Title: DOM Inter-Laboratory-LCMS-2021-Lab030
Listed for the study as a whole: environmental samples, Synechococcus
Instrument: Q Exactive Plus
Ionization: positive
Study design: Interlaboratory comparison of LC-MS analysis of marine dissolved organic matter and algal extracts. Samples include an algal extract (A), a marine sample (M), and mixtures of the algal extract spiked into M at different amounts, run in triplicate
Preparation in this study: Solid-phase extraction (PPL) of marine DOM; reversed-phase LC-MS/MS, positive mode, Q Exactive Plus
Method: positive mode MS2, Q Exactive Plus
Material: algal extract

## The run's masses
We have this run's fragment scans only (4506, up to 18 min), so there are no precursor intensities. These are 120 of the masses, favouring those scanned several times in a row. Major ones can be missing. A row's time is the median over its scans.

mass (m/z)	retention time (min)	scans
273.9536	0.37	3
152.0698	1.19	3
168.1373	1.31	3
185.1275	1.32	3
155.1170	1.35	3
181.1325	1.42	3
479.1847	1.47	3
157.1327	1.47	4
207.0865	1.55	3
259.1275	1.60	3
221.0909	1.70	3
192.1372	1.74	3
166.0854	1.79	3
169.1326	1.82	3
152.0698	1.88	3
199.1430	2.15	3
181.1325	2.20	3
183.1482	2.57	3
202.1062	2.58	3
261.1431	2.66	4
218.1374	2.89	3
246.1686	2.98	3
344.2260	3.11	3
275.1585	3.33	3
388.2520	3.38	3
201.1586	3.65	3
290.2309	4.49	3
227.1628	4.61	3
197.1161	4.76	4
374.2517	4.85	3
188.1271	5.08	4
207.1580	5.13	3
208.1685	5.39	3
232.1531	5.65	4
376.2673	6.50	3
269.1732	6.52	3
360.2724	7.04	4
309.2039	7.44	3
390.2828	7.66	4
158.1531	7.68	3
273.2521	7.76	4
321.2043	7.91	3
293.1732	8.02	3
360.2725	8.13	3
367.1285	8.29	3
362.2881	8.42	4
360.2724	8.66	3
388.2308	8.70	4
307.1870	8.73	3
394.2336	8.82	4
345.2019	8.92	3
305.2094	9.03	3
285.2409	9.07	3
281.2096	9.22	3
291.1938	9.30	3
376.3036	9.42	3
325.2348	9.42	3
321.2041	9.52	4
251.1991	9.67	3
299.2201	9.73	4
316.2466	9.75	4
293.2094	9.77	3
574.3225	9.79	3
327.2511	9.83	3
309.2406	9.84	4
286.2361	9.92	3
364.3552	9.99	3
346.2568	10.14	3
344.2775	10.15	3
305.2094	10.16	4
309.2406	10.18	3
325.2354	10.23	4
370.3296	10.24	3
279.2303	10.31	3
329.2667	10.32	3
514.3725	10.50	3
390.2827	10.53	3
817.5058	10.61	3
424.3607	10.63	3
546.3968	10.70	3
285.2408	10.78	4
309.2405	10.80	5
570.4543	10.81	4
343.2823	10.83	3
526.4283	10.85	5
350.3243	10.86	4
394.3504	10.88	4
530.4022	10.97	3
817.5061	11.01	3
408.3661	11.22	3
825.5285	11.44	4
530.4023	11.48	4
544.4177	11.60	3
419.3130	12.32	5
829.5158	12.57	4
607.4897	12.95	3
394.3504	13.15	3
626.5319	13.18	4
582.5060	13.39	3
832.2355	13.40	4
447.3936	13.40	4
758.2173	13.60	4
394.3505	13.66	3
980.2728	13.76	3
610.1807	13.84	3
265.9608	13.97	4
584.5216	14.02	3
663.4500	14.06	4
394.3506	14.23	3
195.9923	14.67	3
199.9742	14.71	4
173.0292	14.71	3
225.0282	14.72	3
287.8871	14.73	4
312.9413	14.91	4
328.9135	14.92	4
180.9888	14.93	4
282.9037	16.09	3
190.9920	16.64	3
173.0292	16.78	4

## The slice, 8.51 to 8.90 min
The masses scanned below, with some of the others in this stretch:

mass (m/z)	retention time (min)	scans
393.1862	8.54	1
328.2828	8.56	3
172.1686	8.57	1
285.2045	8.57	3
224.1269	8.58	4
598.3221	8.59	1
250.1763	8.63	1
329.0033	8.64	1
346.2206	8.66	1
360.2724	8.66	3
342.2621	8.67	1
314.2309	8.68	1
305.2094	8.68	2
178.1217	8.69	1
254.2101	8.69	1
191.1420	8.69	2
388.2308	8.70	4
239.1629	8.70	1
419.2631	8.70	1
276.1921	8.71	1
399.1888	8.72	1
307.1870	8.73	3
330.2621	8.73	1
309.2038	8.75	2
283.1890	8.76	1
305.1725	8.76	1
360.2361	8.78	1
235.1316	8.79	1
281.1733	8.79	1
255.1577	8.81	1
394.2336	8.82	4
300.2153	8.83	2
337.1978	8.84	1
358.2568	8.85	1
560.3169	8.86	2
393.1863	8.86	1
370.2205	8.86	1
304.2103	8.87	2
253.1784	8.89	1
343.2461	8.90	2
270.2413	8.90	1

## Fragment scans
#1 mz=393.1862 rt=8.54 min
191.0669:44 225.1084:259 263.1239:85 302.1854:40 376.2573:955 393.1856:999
Ion formula C19H30NaO7+; adduct and structure open. This ion alone may not settle the call.

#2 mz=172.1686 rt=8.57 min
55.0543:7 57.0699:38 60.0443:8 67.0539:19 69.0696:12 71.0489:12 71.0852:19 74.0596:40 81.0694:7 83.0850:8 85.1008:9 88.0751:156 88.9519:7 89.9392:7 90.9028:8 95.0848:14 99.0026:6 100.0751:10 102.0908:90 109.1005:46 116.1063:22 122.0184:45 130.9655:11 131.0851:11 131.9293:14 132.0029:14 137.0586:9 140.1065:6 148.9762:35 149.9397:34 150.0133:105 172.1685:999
Precursor loses C4H8 to 116.1063. Tentatively Decanamide, CCCCCCCCCC(N)=O (C10H21NO, [M+H]+). Class: Fatty Acyls.
Candidates for C10H21NO [M+H]+, with the chance of each: Decanamide, CCCCCCCCCC(N)=O: 0.67 | something else: 0.33

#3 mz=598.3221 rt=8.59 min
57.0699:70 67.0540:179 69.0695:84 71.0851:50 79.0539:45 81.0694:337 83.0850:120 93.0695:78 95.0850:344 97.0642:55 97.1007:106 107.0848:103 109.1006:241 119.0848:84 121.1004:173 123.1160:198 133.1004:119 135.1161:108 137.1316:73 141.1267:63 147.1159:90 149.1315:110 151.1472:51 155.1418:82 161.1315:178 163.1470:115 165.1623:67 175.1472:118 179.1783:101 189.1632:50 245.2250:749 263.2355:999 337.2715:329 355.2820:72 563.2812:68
Tentatively the lipid SQMG 18:2 (C27H48O11S, [M+NH4]+).

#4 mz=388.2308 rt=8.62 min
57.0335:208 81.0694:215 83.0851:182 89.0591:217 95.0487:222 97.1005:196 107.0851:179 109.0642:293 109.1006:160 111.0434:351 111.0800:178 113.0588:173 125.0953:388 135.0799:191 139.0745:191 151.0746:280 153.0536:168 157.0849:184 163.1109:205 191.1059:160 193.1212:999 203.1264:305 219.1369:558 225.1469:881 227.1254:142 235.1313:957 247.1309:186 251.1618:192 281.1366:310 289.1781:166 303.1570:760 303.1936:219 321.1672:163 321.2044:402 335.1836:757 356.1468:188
Fragments: 225.1469 C13H21O3+, 193.1212 C12H17O2+. Likely formula C19H30O7 ([M+NH4]+, ion C19H34NO7+).

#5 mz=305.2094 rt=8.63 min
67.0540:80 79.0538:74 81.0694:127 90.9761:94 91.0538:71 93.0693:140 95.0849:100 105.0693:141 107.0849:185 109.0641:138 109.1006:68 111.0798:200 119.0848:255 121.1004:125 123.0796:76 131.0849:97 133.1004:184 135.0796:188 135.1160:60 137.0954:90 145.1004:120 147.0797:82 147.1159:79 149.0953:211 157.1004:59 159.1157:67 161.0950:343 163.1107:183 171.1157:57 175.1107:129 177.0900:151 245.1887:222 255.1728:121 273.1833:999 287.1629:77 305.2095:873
Ion formula C19H29O3+; adduct and structure open.

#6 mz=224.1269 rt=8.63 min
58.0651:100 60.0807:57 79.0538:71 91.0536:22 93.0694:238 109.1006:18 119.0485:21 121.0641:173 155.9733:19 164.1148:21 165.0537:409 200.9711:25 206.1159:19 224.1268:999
Fragment formulas: 165.0537 C9H9O3+, 93.0694 C7H9+. Ion formula C12H18NO3+; adduct and structure open.

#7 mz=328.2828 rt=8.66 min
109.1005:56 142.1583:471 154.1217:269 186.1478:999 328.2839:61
Tentative composition C19H38NO3+.

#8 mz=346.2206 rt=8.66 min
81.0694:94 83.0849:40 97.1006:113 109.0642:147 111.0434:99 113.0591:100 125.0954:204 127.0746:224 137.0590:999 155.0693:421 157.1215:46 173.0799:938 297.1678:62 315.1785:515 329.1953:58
Fragments: 315.1785 C16H27O6+, 173.0799 C8H13O4+, 155.0693 C8H11O3+, 137.0590 C8H9O2+, 127.0746 C7H11O2+, 125.0954 C8H13O+. Ion formula C17H32NO6+; adduct and structure open.

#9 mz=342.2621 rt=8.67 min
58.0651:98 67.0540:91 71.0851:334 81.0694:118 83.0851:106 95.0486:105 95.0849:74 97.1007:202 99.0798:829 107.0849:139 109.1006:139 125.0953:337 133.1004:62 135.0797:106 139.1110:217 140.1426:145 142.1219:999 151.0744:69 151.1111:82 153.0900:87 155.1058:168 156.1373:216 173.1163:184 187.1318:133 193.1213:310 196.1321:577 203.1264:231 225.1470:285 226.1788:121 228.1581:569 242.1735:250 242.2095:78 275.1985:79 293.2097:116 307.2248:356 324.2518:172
Tentative composition C19H36NO4+.

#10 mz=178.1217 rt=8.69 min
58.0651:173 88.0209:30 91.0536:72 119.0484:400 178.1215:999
Fragment formulas: 119.0484 C8H7O+, 58.0651 C3H8N+. Ion formula C11H16NO+; adduct and structure open.
Candidates for C11H16NO [M]+, with the chance of each: (3-formylphenyl)methyl-trimethylazanium, C[N+](C)(C)Cc1cccc(C=O)c1: 0.18 | (2-formylphenyl)methyl-trimethylazanium, C[N+](C)(C)Cc1ccccc1C=O: 0.18 | trimethyl(phenacyl)azanium, C[N+](C)(C)CC(=O)c1ccccc1: 0.16 | (4-formylphenyl)methyl-trimethylazanium, C[N+](C)(C)Cc1ccc(C=O)cc1: 0.04 | something else: 0.44

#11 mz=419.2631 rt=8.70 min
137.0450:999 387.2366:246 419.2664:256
Precursor loses CH4O to 387.2366. Likely formula C22H34N4O4 ([M+H]+, ion C22H35N4O4+).

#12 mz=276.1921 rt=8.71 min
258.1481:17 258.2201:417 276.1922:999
Ion formula C15H27NNaO2+; adduct and structure open. This ion alone may not settle the call.

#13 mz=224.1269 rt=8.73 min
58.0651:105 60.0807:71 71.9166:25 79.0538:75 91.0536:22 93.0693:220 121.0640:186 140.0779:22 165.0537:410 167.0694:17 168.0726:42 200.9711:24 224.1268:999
Ion formula C12H18NO3+; adduct and structure open.

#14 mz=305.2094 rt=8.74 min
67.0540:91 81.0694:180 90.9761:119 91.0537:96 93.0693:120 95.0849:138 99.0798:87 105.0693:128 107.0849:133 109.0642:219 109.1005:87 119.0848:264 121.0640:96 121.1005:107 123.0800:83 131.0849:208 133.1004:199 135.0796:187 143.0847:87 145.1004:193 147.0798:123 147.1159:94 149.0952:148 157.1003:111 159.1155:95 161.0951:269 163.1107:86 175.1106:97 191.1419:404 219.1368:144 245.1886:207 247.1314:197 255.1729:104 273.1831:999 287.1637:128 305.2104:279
Ion formula C19H29O3+; adduct and structure open.
Candidates for C19H28O3 [M+H]+, with the chance of each: CCC=CC=C1C(=O)C=CC1CCCCCCCC(=O)OC: 0.12 | something else: 0.88

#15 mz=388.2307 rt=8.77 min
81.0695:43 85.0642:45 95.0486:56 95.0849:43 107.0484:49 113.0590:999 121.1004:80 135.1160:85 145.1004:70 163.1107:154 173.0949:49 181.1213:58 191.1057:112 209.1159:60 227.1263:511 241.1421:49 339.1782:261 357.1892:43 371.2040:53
Fragments: 227.1263 C12H19O4+, 113.0590 C6H9O2+. Likely formula C19H30O7 ([M+NH4]+, ion C19H34NO7+).

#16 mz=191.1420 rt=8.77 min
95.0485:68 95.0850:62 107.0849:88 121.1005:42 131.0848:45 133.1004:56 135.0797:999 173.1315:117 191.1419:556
Ion formula C13H19O+; adduct and structure open.

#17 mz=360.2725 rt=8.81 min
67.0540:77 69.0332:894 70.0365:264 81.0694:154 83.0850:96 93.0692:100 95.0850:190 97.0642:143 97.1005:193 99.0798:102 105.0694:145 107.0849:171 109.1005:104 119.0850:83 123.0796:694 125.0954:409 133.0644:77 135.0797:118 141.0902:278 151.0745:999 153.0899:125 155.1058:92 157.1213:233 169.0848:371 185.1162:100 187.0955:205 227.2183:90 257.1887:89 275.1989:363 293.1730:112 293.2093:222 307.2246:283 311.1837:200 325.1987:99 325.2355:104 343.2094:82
Likely formula C19H34O5 ([M+NH4]+, ion C19H38NO5+).

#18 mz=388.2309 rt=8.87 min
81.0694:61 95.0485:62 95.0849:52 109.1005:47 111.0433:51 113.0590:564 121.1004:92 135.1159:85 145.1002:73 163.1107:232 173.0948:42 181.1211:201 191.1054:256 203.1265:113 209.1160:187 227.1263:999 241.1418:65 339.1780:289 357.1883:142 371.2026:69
Fragments: 339.1780 C18H27O6+, 227.1263 C12H19O4+, 191.1054 C12H15O2+, 181.1211 C11H17O2+, 163.1107 C11H15O+, 113.0590 C6H9O2+. Likely formula C19H30O7 ([M+NH4]+, ion C19H34NO7+).

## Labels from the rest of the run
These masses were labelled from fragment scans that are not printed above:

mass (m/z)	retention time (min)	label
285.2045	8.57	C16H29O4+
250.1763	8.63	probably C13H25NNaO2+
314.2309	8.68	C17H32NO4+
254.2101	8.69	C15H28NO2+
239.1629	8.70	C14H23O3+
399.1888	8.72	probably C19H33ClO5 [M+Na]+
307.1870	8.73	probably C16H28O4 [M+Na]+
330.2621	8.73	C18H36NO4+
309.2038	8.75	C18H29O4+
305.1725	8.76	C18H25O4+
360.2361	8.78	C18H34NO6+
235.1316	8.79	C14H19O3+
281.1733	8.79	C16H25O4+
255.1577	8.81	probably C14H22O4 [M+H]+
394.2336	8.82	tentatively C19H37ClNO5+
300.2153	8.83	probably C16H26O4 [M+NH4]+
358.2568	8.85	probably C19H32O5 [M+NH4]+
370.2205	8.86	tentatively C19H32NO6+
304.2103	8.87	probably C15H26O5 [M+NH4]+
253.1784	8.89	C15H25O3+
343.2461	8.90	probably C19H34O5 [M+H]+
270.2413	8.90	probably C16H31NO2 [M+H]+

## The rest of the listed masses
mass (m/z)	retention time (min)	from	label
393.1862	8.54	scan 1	probably C19H30NaO7+
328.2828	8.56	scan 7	tentatively C19H38NO3+
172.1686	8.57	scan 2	tentatively Decanamide, C10H21NO [M+H]+
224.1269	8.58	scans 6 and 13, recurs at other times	C12H18NO3+ (perhaps background, or a peak's tail)
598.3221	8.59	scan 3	tentatively SQMG 18:2, C27H48O11S [M+NH4]+
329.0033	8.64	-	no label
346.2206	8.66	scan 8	C17H32NO6+
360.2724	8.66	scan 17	probably C19H34O5 [M+NH4]+
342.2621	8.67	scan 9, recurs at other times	tentatively C19H36NO4+ (perhaps background, or a peak's tail)
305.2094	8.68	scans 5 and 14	C19H29O3+
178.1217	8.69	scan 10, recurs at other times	C11H16NO+ (perhaps background, or a peak's tail)
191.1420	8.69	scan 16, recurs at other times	C13H19O+ (perhaps background, or a peak's tail)
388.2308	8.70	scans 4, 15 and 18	probably C19H30O7 [M+NH4]+
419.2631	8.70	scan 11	probably C22H34N4O4 [M+H]+
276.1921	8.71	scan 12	probably C15H27NNaO2+
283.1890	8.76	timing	probably [M+H]+ of the molecule that gives 300.2153 (C16H26O4)
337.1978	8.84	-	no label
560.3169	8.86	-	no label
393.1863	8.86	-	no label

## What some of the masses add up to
- At 8.83 min, 2 masses probably come from one molecule, C16H26O4: 300.2153 [M+NH4]+ and 283.1890 [M+H]+.